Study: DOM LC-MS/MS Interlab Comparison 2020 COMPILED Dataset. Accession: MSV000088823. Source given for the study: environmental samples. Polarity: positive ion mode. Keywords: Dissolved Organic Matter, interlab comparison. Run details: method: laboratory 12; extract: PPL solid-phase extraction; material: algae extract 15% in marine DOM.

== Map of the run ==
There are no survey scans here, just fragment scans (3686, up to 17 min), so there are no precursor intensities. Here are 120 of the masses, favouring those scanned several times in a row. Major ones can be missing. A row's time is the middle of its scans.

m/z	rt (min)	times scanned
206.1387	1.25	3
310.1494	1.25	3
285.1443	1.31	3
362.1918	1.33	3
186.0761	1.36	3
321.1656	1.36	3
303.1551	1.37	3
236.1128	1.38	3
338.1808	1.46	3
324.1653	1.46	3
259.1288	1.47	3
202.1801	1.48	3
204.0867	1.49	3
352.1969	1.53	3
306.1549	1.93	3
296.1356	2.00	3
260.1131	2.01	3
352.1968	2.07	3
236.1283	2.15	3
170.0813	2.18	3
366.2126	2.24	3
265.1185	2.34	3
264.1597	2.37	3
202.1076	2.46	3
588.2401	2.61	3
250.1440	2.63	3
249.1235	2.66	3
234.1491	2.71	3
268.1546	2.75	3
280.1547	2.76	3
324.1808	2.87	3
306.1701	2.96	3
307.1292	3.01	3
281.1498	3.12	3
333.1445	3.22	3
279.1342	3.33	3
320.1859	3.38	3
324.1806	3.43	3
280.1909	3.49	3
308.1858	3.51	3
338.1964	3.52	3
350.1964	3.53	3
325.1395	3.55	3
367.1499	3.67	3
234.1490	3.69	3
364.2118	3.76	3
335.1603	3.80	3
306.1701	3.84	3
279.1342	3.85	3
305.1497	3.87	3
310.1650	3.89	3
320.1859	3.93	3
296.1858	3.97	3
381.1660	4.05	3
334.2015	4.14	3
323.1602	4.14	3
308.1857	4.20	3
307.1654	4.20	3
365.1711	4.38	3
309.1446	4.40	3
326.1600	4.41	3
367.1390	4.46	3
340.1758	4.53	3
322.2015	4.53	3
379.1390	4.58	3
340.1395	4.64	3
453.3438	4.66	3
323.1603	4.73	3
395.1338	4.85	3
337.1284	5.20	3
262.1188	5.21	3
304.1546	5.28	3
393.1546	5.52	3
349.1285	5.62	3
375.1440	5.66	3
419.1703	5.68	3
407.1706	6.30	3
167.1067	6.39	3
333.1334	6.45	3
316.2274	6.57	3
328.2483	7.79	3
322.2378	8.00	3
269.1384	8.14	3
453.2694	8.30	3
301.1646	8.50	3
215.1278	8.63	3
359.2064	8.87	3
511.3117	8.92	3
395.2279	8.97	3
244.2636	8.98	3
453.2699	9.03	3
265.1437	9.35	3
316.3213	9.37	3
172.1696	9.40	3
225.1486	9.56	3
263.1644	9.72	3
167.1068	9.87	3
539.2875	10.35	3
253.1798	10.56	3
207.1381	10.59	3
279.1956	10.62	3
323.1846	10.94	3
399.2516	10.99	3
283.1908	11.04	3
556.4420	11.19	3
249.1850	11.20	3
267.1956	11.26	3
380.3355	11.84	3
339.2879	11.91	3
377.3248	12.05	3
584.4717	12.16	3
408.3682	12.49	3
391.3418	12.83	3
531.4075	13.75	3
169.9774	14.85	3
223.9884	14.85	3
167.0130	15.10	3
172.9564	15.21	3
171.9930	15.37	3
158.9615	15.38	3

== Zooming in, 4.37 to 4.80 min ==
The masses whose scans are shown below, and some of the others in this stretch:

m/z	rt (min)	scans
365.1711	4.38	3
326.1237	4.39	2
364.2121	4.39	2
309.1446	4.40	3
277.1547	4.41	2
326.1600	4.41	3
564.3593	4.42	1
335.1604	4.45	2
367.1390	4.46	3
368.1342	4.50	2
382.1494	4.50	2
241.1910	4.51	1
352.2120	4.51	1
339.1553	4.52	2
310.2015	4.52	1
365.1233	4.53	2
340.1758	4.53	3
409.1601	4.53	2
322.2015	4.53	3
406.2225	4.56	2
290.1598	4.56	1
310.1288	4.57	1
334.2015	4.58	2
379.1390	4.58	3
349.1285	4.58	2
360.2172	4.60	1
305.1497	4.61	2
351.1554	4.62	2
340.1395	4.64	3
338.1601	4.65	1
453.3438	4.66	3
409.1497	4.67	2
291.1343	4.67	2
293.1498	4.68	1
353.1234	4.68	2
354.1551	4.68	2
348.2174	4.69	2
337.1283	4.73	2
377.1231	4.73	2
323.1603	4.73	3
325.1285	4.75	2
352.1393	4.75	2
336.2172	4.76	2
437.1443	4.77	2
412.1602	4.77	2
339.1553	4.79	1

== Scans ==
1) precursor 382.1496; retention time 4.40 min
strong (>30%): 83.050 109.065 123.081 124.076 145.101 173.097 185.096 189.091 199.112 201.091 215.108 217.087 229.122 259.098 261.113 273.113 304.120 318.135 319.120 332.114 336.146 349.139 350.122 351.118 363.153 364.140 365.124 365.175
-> Ion formula C18H24NO8+; adduct and structure open. (p = 1.00).
Peak formulas, by exact mass:
  m/z 365.124 C18H21O8+ loss of NH3
  m/z 364.140 C18H22NO7+ loss of H2O
  m/z 336.146 C17H22NO6+ loss of CH2O2
  m/z 332.114 C17H18NO6+
  m/z 319.120 C17H19O6+ loss of CH5NO2
  m/z 318.135 C17H20NO5+ loss of CH2O2 + H2O
  m/z 304.120 C16H18NO5+ loss of C2H6O3
  m/z 273.113 C16H17O4+
  m/z 261.113 C15H17O4+
  m/z 259.098 C15H15O4+
  m/z 229.122 C15H17O2+
  m/z 217.087 C13H13O3+
  m/z 215.108 C14H15O2+
  m/z 201.091 C13H13O2+
  m/z 199.112 C14H15O+
  m/z 189.091 C12H13O2+
  m/z 185.096 C13H13O+
  m/z 173.097 C12H13O+
  m/z 145.101 C11H13+
  m/z 124.076 C7H10NO+
  m/z 109.065 C7H9O+
  m/z 83.050 C5H7O+

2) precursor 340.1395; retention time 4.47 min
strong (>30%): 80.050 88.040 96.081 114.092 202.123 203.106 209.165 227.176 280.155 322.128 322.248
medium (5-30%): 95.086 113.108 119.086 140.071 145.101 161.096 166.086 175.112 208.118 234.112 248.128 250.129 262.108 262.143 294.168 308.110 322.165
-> C16H22NO7+; most likely C16H21NO7 as [M+H]+. No structure assigned. (p = 0.90).
Peak formulas, by exact mass:
  m/z 322.128 C16H20NO6+ loss of H2O
  m/z 262.108 C14H16NO4+ loss of C2H6O3
  m/z 208.118 C8H18NO5+
  m/z 203.106 C13H15O2+
  m/z 202.123 C13H16NO+
  m/z 175.112 C12H15O+
  m/z 166.086 C9H12NO2+
  m/z 161.096 C11H13O+
  m/z 145.101 C11H13+
  m/z 140.071 C7H10NO2+
  m/z 119.086 C9H11+
  m/z 114.092 C6H12NO+
  m/z 96.081 C6H10N+
  m/z 95.086 C7H11+
  m/z 88.040 C3H6NO2+
  m/z 80.050 C5H6N+

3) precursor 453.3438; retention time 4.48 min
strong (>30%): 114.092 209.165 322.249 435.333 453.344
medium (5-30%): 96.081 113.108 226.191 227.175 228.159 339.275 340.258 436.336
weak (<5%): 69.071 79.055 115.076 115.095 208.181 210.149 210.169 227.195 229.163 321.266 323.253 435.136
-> Ion formula C24H45N4O4+; adduct and structure open. (p = 0.99). Likely class: Lactams.
Peak formulas, by exact mass:
  m/z 453.344 C24H45N4O4+ precursor
  m/z 435.333 C24H43N4O3+ loss of H2O
  m/z 339.275 C18H35N4O2+
  m/z 322.249 C18H32N3O2+
  m/z 228.159 C12H22NO3+
  m/z 227.175 C12H23N2O2+
  m/z 226.191 C12H24N3O+
  m/z 209.165 C12H21N2O+
  m/z 114.092 C6H12NO+
  m/z 113.108 C6H13N2+
  m/z 96.081 C6H10N+

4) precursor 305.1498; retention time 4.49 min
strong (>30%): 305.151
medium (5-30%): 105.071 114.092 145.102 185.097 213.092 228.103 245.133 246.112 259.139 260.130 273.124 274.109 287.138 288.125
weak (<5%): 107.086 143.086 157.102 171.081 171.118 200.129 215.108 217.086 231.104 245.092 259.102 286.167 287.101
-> Best ion formula, uncertain: C16H21N2O4+. (p = 0.82).
Peak formulas, by exact mass:
  m/z 305.151 C16H21N2O4+ precursor
  m/z 288.125 C16H18NO4+ loss of NH3
  m/z 274.109 C15H16NO4+ loss of CH5N
  m/z 273.124 C15H17N2O3+ loss of CH4O
  m/z 260.130 C15H18NO3+ loss of CH3NO
  m/z 228.103 C14H14NO2+ loss of C2H7NO2
  m/z 217.086 C13H13O3+ loss of C3H8N2O
  m/z 215.108 C14H15O2+ loss of C2H6N2O2
  m/z 213.092 C14H13O2+ loss of C2H8N2O2
  m/z 200.129 C10H18NO3+
  m/z 185.097 C13H13O+
  m/z 171.118 C13H15+
  m/z 171.081 C12H11O+
  m/z 157.102 C12H13+
  m/z 145.102 C11H13+
  m/z 143.086 C11H11+
  m/z 114.092 C6H12NO+
  m/z 107.086 C8H11+
  m/z 105.071 C8H9+

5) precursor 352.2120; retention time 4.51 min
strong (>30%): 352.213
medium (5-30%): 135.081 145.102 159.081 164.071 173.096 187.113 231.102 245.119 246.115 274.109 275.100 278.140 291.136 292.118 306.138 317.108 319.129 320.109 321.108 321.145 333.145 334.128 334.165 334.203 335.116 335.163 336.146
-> Best ion formula, uncertain: C19H30NO5+.

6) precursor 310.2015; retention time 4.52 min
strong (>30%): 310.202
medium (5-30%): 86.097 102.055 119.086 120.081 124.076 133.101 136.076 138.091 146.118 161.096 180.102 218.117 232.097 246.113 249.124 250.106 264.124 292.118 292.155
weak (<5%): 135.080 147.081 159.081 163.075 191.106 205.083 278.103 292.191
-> Ion formula C17H28NO4+; adduct and structure open. (p = 0.98).
Peak formulas, by exact mass:
  m/z 310.202 C17H28NO4+ precursor
  m/z 292.191 C17H26NO3+ loss of H2O
  m/z 180.102 C10H14NO2+
  m/z 163.075 C10H11O2+
  m/z 161.096 C11H13O+
  m/z 159.081 C11H11O+
  m/z 147.081 C10H11O+
  m/z 146.118 C7H16NO2+
  m/z 138.091 C8H12NO+
  m/z 136.076 C8H10NO+
  m/z 135.080 C9H11O+
  m/z 124.076 C7H10NO+
  m/z 120.081 C8H10N+
  m/z 119.086 C9H11+
  m/z 102.055 C4H8NO2+
  m/z 86.097 C5H12N+

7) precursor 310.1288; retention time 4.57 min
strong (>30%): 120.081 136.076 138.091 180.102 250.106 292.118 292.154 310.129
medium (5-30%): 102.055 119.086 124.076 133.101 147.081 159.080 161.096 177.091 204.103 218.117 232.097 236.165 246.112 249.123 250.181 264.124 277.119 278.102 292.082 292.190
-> Ion formula C15H20NO6+; adduct and structure open. (p = 1.00).
Peak formulas, by exact mass:
  m/z 310.129 C15H20NO6+ precursor
  m/z 292.118 C15H18NO5+ loss of H2O
  m/z 278.102 C14H16NO5+ loss of CH4O
  m/z 264.124 C14H18NO4+ loss of CH2O2
  m/z 232.097 C13H14NO3+ loss of C2H6O3
  m/z 204.103 C12H14NO2+
  m/z 180.102 C10H14NO2+
  m/z 161.096 C11H13O+
  m/z 159.080 C11H11O+
  m/z 147.081 C10H11O+
  m/z 138.091 C8H12NO+
  m/z 136.076 C8H10NO+
  m/z 124.076 C7H10NO+
  m/z 120.081 C8H10N+
  m/z 119.086 C9H11+
  m/z 102.055 C4H8NO2+

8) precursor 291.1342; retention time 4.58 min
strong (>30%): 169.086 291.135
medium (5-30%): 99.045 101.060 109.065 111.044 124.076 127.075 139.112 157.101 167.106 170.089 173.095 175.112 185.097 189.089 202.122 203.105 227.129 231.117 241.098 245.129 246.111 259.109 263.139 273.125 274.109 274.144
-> Ion formula C15H19N2O4+; adduct and structure open. Possibly formed in the source. (p = 0.99).
Peak formulas, by exact mass:
  m/z 291.135 C15H19N2O4+ precursor
  m/z 274.109 C15H16NO4+ loss of NH3
  m/z 273.125 C15H17N2O3+ loss of H2O
  m/z 263.139 C14H19N2O3+ loss of CO
  m/z 259.109 C14H15N2O3+ loss of CH4O
  m/z 245.129 C14H17N2O2+ loss of CH2O2
  m/z 241.098 C14H13N2O2+
  m/z 185.097 C13H13O+
  m/z 175.112 C12H15O+
  m/z 169.086 C9H13O3+
  m/z 167.106 C10H15O2+
  m/z 157.101 C12H13+
  m/z 139.112 C9H15O+
  m/z 127.075 C7H11O2+
  m/z 124.076 C7H10NO+
  m/z 111.044 C6H7O2+
  m/z 109.065 C7H9O+
  m/z 101.060 C5H9O2+
  m/z 99.045 C5H7O2+

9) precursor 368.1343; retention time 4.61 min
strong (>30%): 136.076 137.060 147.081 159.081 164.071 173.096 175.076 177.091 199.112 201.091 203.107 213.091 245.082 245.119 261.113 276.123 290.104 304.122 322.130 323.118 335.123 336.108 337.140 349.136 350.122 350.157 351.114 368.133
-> Best ion formula, uncertain: C17H22NO8+. Another ion of the same compound would help confirm this. (p = 0.71).
Peak formulas, by exact mass:
  m/z 368.133 C17H22NO8+ precursor
  m/z 336.108 C16H18NO7+ loss of CH4O
  m/z 322.130 C16H20NO6+ loss of CH2O2
  m/z 290.104 C15H16NO5+ loss of C2H6O3
  m/z 276.123 C15H18NO4+ loss of C2H4O4
  m/z 261.113 C15H17O4+
  m/z 245.119 C15H17O3+
  m/z 245.082 C14H13O4+
  m/z 213.091 C14H13O2+
  m/z 203.107 C13H15O2+
  m/z 201.091 C13H13O2+
  m/z 199.112 C14H15O+
  m/z 177.091 C11H13O2+
  m/z 175.076 C11H11O2+
  m/z 173.096 C12H13O+
  m/z 164.071 C9H10NO2+
  m/z 159.081 C11H11O+
  m/z 147.081 C10H11O+
  m/z 137.060 C8H9O2+
  m/z 136.076 C8H10NO+

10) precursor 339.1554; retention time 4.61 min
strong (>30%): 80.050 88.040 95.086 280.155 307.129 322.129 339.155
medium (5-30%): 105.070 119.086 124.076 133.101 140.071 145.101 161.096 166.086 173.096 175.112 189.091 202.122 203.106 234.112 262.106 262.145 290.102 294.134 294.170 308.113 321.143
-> Best ion formula, uncertain: C16H23N2O6+. (p = 0.75).
Peak formulas, by exact mass:
  m/z 339.155 C16H23N2O6+ precursor
  m/z 322.129 C16H20NO6+ loss of NH3
  m/z 308.113 C15H18NO6+ loss of CH5N
  m/z 307.129 C15H19N2O5+ loss of CH4O
  m/z 294.134 C15H20NO5+ loss of CH3NO
  m/z 290.102 C15H16NO5+
  m/z 280.155 C15H22NO4+ loss of CHNO2
  m/z 262.145 C15H20NO3+ loss of CH3NO3
  m/z 234.112 C13H16NO3+
  m/z 202.122 C13H16NO+
  m/z 175.112 C12H15O+
  m/z 173.096 C12H13O+
  m/z 166.086 C9H12NO2+
  m/z 161.096 C11H13O+
  m/z 145.101 C11H13+
  m/z 140.071 C7H10NO2+
  m/z 124.076 C7H10NO+
  m/z 119.086 C9H11+
  m/z 105.070 C8H9+
  m/z 95.086 C7H11+
  m/z 88.040 C3H6NO2+
  m/z 80.050 C5H6N+

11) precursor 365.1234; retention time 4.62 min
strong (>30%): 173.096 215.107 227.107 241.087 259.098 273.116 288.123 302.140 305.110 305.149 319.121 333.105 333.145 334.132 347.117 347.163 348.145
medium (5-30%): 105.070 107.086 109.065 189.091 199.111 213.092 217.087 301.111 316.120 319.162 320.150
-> Ion formula C18H21O8+; adduct and structure open. This scan alone may not settle the call.

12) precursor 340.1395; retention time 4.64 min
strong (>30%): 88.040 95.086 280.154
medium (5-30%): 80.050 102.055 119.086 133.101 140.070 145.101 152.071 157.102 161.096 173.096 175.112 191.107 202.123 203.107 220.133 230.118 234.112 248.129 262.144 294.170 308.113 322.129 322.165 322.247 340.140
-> Ion formula C16H22NO7+; adduct and structure open. (p = 0.99).
Peak formulas, by exact mass:
  m/z 340.140 C16H22NO7+ precursor
  m/z 322.129 C16H20NO6+ loss of H2O
  m/z 308.113 C15H18NO6+ loss of CH4O
  m/z 262.144 C15H20NO3+ loss of CH2O4
  m/z 248.129 C14H18NO3+ loss of C2H4O4
  m/z 230.118 C14H16NO2+
  m/z 220.133 C13H18NO2+
  m/z 203.107 C13H15O2+
  m/z 202.123 C13H16NO+
  m/z 191.107 C12H15O2+
  m/z 175.112 C12H15O+
  m/z 173.096 C12H13O+
  m/z 161.096 C11H13O+
  m/z 157.102 C12H13+
  m/z 152.071 C8H10NO2+
  m/z 145.101 C11H13+
  m/z 140.070 C7H10NO2+
  m/z 119.086 C9H11+
  m/z 102.055 C4H8NO2+
  m/z 95.086 C7H11+
  m/z 88.040 C3H6NO2+
  m/z 80.050 C5H6N+

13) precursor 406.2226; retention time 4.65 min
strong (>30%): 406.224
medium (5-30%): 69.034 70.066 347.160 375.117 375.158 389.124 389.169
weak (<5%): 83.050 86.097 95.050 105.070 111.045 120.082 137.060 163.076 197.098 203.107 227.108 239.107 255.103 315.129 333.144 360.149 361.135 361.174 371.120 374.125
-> Best ion formula, uncertain: C22H32NO6+.

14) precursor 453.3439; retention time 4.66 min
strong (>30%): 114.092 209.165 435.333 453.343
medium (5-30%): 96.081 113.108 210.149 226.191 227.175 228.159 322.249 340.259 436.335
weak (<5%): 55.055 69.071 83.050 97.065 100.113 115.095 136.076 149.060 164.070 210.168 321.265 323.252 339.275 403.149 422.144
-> Ion formula C24H45N4O4+; adduct and structure open. (p = 0.99). Likely class: Lactams.
Peak formulas, by exact mass:
  m/z 453.343 C24H45N4O4+ precursor
  m/z 435.333 C24H43N4O3+ loss of H2O
  m/z 322.249 C18H32N3O2+
  m/z 226.191 C12H24N3O+
  m/z 210.149 C12H20NO2+
  m/z 209.165 C12H21N2O+
  m/z 114.092 C6H12NO+
  m/z 113.108 C6H13N2+
  m/z 100.113 C6H14N+
  m/z 96.081 C6H10N+
  m/z 69.071 C5H9+

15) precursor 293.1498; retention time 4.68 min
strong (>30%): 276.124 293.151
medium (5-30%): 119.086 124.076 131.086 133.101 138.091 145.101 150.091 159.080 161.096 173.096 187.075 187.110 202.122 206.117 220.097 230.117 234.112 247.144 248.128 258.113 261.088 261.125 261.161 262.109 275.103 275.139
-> Ion formula C15H21N2O4+; adduct and structure open. (p = 0.99).
Peak formulas, by exact mass:
  m/z 293.151 C15H21N2O4+ precursor
  m/z 276.124 C15H18NO4+ loss of NH3
  m/z 275.139 C15H19N2O3+ loss of H2O
  m/z 262.109 C14H16NO4+ loss of CH5N
  m/z 261.125 C14H17N2O3+ loss of CH4O
  m/z 258.113 C15H16NO3+ loss of H2O + NH3
  m/z 248.128 C14H18NO3+ loss of CH3NO
  m/z 247.144 C14H19N2O2+ loss of CH2O2
  m/z 220.097 C12H14NO3+ loss of C3H7NO
  m/z 206.117 C12H16NO2+ loss of C3H5NO2
  m/z 187.075 C12H11O2+
  m/z 173.096 C12H13O+
  m/z 161.096 C11H13O+
  m/z 159.080 C11H11O+
  m/z 150.091 C9H12NO+
  m/z 145.101 C11H13+
  m/z 138.091 C8H12NO+
  m/z 131.086 C10H11+
  m/z 124.076 C7H10NO+
  m/z 119.086 C9H11+

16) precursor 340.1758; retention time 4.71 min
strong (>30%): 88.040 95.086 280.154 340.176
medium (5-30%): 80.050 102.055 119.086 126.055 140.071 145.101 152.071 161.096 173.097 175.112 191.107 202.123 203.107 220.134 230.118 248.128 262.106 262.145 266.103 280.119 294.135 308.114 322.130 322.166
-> C17H26NO6+; most likely C17H25NO6 as [M+H]+. No structure assigned. (p = 0.75). Likely class: Carboxylic acids and derivatives.
Peak formulas, by exact mass:
  m/z 340.176 C17H26NO6+ precursor
  m/z 322.166 C17H24NO5+ loss of H2O
  m/z 294.135 C15H20NO5+ loss of C2H6O
  m/z 280.119 C14H18NO5+ loss of C3H8O
  m/z 266.103 C13H16NO5+ loss of C4H10O
  m/z 262.145 C15H20NO3+ loss of C2H6O3
  m/z 248.128 C14H18NO3+ loss of C3H8O3
  m/z 230.118 C14H16NO2+
  m/z 220.134 C13H18NO2+
  m/z 203.107 C13H15O2+
  m/z 202.123 C13H16NO+
  m/z 191.107 C12H15O2+
  m/z 175.112 C12H15O+
  m/z 173.097 C12H13O+
  m/z 161.096 C11H13O+
  m/z 152.071 C8H10NO2+
  m/z 145.101 C11H13+
  m/z 140.071 C7H10NO2+
  m/z 126.055 C6H8NO2+
  m/z 119.086 C9H11+
  m/z 102.055 C4H8NO2+
  m/z 95.086 C7H11+
  m/z 88.040 C3H6NO2+
  m/z 80.050 C5H6N+

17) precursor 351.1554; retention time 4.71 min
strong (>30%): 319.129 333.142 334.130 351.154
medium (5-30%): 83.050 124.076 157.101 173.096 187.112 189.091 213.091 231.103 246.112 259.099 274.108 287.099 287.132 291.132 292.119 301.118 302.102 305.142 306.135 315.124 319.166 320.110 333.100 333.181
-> Precursor loses NH3 to 334.130, CH3NO to 306.135. By mass alone: 157.101 C12H13+, 124.076 C7H10NO+, 83.050 C5H7O+.

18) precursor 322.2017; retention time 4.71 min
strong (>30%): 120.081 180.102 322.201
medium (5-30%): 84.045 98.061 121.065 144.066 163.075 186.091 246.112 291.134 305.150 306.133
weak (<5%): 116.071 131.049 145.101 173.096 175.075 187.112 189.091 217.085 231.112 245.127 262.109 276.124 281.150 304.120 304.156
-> C18H28NO4+; most likely C18H27NO4 as [M+H]+. No structure assigned. (p = 0.87). Likely class: Carboxylic acids and derivatives.
Peak formulas, by exact mass:
  m/z 322.201 C18H28NO4+ precursor
  m/z 180.102 C10H14NO2+
  m/z 163.075 C10H11O2+
  m/z 144.066 C6H10NO3+
  m/z 121.065 C8H9O+
  m/z 120.081 C8H10N+
  m/z 116.071 C5H10NO2+
  m/z 98.061 C5H8NO+
  m/z 84.045 C4H6NO+

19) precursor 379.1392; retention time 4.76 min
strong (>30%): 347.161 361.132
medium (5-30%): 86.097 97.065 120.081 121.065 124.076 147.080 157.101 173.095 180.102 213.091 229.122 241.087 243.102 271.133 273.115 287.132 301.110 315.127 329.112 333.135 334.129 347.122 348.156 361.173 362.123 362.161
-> Precursor loses CH2O2 to 333.135. By mass alone: 157.101 C12H13+, 124.076 C7H10NO+, 121.065 C8H9O+, 120.081 C8H10N+, 97.065 C6H9O+, 86.097 C5H12N+.

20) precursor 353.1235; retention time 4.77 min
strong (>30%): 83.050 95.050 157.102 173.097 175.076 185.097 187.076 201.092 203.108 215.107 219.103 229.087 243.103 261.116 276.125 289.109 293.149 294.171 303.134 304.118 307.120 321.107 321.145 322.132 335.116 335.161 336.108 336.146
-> C17H21O8+; most likely C17H20O8 as [M+H]+. No structure assigned.

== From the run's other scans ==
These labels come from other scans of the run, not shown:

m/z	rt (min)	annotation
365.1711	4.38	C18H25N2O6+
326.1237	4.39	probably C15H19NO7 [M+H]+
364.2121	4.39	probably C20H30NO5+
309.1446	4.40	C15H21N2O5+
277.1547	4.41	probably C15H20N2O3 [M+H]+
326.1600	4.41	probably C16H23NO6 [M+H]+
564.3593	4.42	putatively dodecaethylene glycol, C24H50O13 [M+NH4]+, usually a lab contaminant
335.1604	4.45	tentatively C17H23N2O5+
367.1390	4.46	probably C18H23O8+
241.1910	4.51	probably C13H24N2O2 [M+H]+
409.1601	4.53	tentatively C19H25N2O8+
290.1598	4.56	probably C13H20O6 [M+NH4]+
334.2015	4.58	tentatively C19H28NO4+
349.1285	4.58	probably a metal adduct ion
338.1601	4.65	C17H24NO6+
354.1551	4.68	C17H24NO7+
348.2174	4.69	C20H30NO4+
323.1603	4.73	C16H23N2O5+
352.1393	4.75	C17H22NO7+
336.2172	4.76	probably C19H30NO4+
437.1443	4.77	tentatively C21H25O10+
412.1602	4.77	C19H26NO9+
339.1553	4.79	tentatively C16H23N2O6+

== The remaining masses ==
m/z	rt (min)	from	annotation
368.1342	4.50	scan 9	tentatively C17H22NO8+
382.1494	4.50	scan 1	C18H24NO8+
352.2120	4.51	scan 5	tentatively C19H30NO5+
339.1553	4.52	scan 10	tentatively C16H23N2O6+
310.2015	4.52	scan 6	C17H28NO4+
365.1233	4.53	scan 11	probably C18H21O8+
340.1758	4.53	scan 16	probably C17H25NO6 [M+H]+
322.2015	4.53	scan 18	probably C18H27NO4 [M+H]+
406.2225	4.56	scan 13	tentatively C22H32NO6+
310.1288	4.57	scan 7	C15H20NO6+
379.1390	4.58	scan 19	not assigned
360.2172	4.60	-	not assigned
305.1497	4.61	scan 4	tentatively C16H21N2O4+
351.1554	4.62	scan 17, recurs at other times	not assigned (perhaps background, or a peak's tail)
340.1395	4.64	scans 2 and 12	probably C16H21NO7 [M+H]+
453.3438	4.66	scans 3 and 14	C24H45N4O4+
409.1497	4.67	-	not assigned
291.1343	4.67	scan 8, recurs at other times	C15H19N2O4+ (perhaps background, or a peak's tail)
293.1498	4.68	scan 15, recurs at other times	C15H21N2O4+ (perhaps background, or a peak's tail)
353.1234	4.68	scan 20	probably C17H20O8 [M+H]+
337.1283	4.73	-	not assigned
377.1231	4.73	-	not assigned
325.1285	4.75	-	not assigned